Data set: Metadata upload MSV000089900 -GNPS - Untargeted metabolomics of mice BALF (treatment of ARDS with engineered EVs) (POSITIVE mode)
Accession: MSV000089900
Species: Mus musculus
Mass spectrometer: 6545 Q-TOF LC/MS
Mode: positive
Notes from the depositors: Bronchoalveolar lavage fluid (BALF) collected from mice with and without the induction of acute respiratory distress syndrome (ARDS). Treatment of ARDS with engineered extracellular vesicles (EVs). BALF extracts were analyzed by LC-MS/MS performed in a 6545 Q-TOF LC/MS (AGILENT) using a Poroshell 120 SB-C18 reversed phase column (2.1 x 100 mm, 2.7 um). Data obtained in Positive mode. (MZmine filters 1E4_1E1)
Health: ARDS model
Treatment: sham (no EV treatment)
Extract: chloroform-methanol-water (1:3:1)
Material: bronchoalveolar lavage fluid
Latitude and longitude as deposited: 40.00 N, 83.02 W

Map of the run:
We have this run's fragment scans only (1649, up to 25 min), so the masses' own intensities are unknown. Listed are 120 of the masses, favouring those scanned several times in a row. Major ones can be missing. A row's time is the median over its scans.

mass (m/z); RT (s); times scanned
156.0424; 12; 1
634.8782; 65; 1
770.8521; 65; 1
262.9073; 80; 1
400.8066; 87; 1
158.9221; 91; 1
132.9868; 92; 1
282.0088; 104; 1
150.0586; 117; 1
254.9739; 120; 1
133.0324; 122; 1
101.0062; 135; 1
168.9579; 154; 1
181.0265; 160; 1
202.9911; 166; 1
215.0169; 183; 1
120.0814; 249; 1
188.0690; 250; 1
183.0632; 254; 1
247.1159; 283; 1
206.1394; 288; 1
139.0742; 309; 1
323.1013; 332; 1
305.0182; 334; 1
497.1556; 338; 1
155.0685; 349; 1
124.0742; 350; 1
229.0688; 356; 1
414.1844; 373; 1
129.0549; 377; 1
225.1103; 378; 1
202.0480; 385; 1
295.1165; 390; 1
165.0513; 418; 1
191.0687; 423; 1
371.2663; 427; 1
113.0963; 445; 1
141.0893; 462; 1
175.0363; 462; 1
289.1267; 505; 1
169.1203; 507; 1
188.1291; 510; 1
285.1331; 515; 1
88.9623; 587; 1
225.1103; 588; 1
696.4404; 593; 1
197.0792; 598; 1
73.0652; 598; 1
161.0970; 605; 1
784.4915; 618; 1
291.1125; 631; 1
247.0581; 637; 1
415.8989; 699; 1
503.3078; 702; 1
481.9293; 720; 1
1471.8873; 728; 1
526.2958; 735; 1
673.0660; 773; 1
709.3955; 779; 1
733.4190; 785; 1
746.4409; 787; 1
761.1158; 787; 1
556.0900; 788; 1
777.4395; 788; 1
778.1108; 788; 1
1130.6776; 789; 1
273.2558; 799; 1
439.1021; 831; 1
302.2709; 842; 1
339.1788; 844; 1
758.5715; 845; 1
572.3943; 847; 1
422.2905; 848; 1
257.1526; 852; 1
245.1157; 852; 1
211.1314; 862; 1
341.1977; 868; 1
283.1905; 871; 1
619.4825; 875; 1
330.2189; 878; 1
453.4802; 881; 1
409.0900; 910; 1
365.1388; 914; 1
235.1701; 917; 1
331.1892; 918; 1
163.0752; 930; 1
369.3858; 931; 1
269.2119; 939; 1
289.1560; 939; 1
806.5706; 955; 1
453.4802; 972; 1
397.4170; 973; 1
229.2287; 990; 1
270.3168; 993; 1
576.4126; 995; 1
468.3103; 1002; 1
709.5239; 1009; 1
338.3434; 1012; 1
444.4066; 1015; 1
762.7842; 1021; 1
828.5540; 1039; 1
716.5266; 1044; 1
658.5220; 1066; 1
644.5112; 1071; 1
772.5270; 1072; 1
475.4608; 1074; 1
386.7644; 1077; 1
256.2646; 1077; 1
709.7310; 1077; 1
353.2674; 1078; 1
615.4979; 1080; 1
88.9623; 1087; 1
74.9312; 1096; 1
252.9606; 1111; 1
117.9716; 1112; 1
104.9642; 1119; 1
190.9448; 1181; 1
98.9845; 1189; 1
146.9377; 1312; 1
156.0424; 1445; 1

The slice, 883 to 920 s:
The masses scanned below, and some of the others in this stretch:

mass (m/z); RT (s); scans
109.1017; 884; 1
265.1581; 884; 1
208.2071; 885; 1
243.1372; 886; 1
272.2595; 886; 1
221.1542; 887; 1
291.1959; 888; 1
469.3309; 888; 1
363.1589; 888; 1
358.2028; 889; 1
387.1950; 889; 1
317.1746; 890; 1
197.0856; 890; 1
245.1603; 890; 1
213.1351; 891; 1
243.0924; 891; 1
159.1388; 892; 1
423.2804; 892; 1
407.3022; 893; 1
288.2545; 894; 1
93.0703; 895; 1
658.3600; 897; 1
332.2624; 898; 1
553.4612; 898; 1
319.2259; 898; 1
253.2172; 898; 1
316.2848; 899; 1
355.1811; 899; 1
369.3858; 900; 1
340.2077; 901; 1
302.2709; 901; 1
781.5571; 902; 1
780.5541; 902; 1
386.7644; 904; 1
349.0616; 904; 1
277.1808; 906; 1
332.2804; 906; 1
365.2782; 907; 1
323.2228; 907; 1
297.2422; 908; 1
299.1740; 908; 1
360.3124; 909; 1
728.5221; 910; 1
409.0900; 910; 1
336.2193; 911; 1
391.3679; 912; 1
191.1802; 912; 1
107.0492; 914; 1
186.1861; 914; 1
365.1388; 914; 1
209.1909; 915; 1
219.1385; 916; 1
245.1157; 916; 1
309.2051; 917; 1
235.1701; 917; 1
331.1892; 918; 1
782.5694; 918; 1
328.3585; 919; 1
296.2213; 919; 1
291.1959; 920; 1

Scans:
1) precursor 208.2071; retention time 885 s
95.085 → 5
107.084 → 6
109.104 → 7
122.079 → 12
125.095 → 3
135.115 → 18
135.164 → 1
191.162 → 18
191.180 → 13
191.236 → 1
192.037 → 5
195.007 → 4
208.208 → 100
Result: Ion formula C14H26N+; adduct and structure open.

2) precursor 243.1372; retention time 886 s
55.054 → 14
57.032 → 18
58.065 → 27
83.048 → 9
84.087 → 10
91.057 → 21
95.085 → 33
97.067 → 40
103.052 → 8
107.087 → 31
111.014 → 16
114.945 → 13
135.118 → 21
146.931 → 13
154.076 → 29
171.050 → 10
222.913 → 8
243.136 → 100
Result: Ion formula probably C14H20NaO2+. Another ion of the same compound would help confirm this.

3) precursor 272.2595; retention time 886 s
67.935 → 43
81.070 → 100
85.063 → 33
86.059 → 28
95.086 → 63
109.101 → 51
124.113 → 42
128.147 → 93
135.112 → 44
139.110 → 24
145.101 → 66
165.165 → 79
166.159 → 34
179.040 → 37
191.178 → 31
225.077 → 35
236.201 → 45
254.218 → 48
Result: No confident match or formula.

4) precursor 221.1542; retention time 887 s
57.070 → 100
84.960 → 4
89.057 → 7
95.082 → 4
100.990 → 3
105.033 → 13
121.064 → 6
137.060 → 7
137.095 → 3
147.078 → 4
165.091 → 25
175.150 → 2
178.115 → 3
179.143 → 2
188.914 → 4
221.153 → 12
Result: Likely 2,6-Di-tert-butyl-1,4-benzoquinone, CC(C)(C)C1=CC(=O)C=C(C(C)(C)C)C1=O (C14H20O2, [M+H]+). Class: Prenol lipids. This scan alone may not settle the call.
Structure candidates for C14H20O2 [M+H]+, most likely first:
- 2,6-Di-tert-butyl-1,4-benzoquinone, CC(C)(C)C1=CC(=O)C=C(C(C)(C)C)C1=O (0.75)
- CC(C)(C)C1=CC(=O)C(C(C)(C)C)=CC1=O (0.08)
- not listed (0.17)
Peak assignments:
- 57.070 C4H9+ (*C(C)(C)C)
- 137.060 C8H9O2+ loss of C6H12
- 165.091 C10H13O2+ (*C1=CC(=O)C=C(C(C)(C)C)C1=O)
- 221.153 C14H21O2+ (precursor)

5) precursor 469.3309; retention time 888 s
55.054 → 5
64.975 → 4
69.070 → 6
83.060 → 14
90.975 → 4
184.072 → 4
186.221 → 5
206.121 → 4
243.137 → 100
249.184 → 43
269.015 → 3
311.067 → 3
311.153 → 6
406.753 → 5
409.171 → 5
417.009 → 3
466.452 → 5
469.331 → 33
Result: Ion formula probably C28H46NaO4+.
Peak assignments:
- 55.054 C4H7+
- 69.070 C5H9+
- 243.137 C14H20NaO2+
- 249.184 C14H26NaO2+
- 469.331 C28H46NaO4+ (precursor)

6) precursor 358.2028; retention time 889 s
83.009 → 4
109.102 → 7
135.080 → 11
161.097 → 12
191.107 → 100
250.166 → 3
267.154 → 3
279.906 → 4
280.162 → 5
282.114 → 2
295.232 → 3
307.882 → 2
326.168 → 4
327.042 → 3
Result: Ion formula C21H28NO4+; adduct and structure open. This scan alone may not settle the call.
Peak assignments:
- 109.102 C8H13+
- 135.080 C9H11O+
- 161.097 C11H13O+
- 191.107 C12H15O2+

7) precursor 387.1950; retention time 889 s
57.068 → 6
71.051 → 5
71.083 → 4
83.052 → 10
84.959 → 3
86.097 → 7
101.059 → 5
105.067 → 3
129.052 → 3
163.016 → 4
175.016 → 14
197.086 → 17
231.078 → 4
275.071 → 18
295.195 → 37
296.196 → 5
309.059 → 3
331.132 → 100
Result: Precursor loses C4H8 to 331.132.

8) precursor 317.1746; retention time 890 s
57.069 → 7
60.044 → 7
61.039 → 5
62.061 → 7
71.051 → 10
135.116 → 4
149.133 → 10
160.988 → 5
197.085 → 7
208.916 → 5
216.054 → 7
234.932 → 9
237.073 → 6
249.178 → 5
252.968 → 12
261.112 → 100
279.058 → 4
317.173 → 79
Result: Precursor loses C4H8 to 261.112.

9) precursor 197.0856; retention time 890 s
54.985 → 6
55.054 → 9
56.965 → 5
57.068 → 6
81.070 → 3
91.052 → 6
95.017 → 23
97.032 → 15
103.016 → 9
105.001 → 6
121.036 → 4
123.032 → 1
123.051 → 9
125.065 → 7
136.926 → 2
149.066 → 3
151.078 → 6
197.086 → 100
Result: No annotation.

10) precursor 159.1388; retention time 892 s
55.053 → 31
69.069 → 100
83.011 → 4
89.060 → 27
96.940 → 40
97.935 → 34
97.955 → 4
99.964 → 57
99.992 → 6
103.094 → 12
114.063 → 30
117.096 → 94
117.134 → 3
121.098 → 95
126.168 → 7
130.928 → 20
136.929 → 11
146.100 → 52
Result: C9H19O2+; most likely C9H18O2 as [M+H]+. No structure assigned. Some main peaks are unassigned, so the spectrum may be mixed.

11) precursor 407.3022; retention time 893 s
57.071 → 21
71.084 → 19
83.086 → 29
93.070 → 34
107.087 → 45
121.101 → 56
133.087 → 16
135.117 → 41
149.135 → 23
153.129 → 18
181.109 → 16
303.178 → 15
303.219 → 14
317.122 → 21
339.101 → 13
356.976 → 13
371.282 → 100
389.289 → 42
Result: Ion formula probably C21H43O7+.
Peak assignments:
- 83.086 C6H11+
- 93.070 C7H9+
- 121.101 C9H13+
- 133.087 C6H13O3+
- 135.117 C10H15+
- 153.129 C10H17O+
- 371.282 C21H39O5+ loss of 2 H2O
- 389.289 C21H41O6+ loss of H2O

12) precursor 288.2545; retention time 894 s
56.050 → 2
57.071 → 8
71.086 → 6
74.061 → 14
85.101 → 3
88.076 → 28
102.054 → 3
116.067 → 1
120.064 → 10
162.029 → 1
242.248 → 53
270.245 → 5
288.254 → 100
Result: C16H34NO3+; most likely C16H33NO3 as [M+H]+. No structure assigned. Class: Carboxylic acids and derivatives.
Structure candidates for C16H33NO3 [M+H]+, most likely first:
- 2-[dodecyl(2-hydroxyethyl)amino]acetic acid, CCCCCCCCCCCCN(CCO)CC(=O)O (0.25)
- not listed (0.75)
Peak assignments:
- 71.086 C5H11+
- 74.061 C3H8NO+
- 85.101 C6H13+
- 88.076 C4H10NO+
- 242.248 C15H32NO+ loss of CH2O2
- 288.254 C16H34NO3+ (precursor)

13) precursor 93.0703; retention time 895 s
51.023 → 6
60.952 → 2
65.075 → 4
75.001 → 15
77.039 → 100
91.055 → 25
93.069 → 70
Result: Ion formula C7H9+; adduct and structure open.
Peak assignments:
- 51.023 C4H3+ loss of C3H6
- 77.039 C6H5+ loss of CH4

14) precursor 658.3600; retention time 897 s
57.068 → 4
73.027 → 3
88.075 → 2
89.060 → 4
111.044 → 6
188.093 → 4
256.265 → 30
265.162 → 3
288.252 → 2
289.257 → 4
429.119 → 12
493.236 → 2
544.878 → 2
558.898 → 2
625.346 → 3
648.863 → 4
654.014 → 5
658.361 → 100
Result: No annotation.

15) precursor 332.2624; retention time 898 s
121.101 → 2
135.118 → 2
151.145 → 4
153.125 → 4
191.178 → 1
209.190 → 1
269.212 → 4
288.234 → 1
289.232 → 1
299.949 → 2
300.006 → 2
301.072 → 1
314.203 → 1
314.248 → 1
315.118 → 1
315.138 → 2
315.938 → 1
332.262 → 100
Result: Ion formula C18H38NO2S+; adduct and structure open. This scan alone may not settle the call.

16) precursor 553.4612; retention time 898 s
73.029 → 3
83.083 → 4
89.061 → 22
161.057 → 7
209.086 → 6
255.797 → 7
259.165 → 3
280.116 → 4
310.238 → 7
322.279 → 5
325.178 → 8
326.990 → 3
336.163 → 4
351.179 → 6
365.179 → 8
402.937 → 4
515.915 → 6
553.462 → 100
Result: Ion formula C35H62NaO3+; adduct and structure open. Another ion of the same compound would help confirm this.

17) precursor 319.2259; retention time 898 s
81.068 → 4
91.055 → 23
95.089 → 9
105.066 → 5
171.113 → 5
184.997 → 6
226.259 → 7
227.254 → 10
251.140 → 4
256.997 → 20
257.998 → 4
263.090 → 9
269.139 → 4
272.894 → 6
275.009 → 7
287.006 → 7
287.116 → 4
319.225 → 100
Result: Ion formula C18H32NaO3+; adduct and structure open. Another ion of the same compound would help confirm this.

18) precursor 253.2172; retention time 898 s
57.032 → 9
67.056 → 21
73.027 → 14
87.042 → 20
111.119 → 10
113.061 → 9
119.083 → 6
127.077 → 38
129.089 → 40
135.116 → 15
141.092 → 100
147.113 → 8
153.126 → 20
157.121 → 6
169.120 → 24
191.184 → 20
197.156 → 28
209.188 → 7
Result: Ion formula probably C16H29O2+. This scan alone may not settle the call.

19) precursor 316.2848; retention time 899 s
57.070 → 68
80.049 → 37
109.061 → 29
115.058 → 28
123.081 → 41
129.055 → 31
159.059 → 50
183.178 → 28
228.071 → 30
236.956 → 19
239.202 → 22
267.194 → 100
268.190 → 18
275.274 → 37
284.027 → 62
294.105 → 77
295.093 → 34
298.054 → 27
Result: No annotation.

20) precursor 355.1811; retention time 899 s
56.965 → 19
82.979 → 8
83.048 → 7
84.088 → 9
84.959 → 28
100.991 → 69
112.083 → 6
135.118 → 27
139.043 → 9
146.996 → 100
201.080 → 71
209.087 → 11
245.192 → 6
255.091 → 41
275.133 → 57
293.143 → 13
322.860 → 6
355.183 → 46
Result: Reads as calcium adduct ion (CaC17H31O5+).

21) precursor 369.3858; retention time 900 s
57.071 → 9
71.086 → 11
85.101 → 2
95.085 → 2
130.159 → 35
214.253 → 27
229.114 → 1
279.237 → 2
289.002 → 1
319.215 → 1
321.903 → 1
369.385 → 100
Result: C23H49N2O+; most likely C23H48N2O as [M+H]+. No structure assigned. Class: Organic carbonic acids and derivatives.
Structure candidates for C23H48N2O [M+H]+, most likely first:
- 1-octyl-3-tetradecylurea, CCCCCCCCCCCCCCNC(=O)NCCCCCCCC (0.50)
- not listed (0.50)
Peak assignments:
- 71.086 C5H11+
- 85.101 C6H13+
- 130.159 C8H20N+
- 214.253 C14H32N+
- 369.385 C23H49N2O+ (precursor)

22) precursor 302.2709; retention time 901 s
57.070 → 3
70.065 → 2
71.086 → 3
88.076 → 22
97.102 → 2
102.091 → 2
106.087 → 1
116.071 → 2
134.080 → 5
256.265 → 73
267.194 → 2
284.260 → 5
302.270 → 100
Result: Level 3: related to the [M+H]+ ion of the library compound, CCCCCCCCCCCCNC(CO)C(=O)O, with +C2H4 (+28.0313 Da). Ion C17H36NO3+, neutral C17H35NO3. Likely change: C2H4 more (chain two carbons longer, or two methyls). The link is tentative.
Peak assignments:
- 57.070 C4H9+
- 70.065 C4H8N+
- 71.086 C5H11+
- 88.076 C4H10NO+
- 102.091 C5H12NO+
- 116.071 C5H10NO2+
- 256.265 C16H34NO+ loss of CH2O2
- 284.260 C17H34NO2+ loss of H2O
- 302.270 C17H36NO3+ (precursor)

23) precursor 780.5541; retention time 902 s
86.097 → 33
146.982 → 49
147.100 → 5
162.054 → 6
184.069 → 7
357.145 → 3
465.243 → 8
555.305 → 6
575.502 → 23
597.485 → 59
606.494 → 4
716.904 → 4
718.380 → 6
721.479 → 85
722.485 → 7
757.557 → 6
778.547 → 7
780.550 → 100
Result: C42H80NNaO8P+; most likely C42H80NO8P as [M+Na]+. No structure assigned. Class: Glycerophospholipids.
Peak assignments:
- 86.097 C5H12N+
- 146.982 C2H5NaO4P+
- 357.145 C15H27NaO6P+
- 575.502 C35H68NaO4+
- 721.479 C39H71NaO8P+ loss of C3H9N

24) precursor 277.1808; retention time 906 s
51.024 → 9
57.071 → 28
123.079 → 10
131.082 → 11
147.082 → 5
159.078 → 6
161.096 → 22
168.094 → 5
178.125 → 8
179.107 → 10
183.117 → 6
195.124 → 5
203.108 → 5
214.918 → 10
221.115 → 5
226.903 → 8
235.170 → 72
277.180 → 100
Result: Ion formula C17H25O3+; adduct and structure open.
Peak assignments:
- 51.024 C4H3+
- 57.071 C4H9+
- 161.096 C11H13O+
- 179.107 C11H15O2+ loss of C6H10O
- 183.117 C14H15+
- 203.108 C13H15O2+ loss of C4H10O
- 235.170 C15H23O2+ loss of C2H2O
- 277.180 C17H25O3+ (precursor)

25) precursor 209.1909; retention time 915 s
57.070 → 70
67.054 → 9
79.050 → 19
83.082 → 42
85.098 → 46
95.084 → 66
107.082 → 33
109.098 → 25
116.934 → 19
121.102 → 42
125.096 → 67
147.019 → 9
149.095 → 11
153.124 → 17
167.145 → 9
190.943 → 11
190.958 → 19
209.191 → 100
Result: Ion formula C14H25O+; adduct and structure open. Another ion of the same compound would help confirm this.

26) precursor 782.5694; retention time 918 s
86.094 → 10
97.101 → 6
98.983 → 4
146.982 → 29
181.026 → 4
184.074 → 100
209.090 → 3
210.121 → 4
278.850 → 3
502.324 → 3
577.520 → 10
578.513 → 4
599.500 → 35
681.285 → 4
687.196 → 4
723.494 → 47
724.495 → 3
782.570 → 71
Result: Ion formula C42H82NNaO8P+; adduct and structure open. Class: Glycerophospholipids.
Peak assignments:
- 97.101 C7H13+
- 146.982 C2H5NaO4P+
- 599.500 C37H68NaO4+
- 723.494 C39H73NaO8P+ loss of C3H9N
- 782.570 C42H82NNaO8P+ (precursor)

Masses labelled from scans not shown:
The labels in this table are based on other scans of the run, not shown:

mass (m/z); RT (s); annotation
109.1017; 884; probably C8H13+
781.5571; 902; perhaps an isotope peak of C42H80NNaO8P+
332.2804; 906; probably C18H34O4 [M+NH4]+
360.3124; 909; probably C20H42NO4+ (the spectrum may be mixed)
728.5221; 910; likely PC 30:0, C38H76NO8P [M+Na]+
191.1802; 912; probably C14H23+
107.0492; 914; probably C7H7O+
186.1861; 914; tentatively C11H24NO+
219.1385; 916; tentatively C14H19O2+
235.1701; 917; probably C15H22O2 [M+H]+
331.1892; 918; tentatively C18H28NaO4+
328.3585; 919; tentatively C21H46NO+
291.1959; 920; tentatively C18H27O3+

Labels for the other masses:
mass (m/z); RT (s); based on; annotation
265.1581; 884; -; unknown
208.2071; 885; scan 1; probably C14H26N+
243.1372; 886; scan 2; tentatively C14H20NaO2+
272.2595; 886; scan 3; unknown
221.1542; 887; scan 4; likely 2,6-Di-tert-butyl-1,4-benzoquinone, C14H20O2 [M+H]+, usually a lab contaminant
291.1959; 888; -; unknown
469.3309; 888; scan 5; tentatively C28H46NaO4+
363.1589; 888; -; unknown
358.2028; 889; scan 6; probably C21H28NO4+
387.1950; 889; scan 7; unknown
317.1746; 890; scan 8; unknown
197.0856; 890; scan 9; unknown
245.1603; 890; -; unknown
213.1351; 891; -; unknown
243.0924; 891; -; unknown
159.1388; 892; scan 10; probably C9H18O2 [M+H]+ (the spectrum may be mixed)
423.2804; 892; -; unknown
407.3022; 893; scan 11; tentatively C21H43O7+
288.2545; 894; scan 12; probably C16H33NO3 [M+H]+
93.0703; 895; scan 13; C7H9+
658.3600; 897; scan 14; unknown
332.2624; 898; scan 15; probably C18H38NO2S+
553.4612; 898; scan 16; probably C35H62NaO3+
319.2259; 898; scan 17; probably C18H32NaO3+
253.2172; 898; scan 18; tentatively C16H29O2+
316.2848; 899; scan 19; unknown
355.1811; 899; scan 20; probably a calcium adduct ion
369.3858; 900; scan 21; probably C23H48N2O [M+H]+
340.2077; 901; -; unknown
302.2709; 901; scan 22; probably C17H35NO3 [M+H]+
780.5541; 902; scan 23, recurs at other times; probably C42H80NO8P [M+Na]+ (perhaps background, or a peak's tail)
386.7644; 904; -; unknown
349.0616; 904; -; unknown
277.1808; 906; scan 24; C17H25O3+
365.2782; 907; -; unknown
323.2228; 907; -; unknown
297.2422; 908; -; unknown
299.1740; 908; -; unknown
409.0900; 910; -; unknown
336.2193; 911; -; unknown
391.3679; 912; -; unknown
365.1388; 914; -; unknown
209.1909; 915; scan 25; probably C14H25O+
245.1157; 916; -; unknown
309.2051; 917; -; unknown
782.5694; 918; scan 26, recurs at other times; C42H82NNaO8P+ (perhaps background, or a peak's tail)
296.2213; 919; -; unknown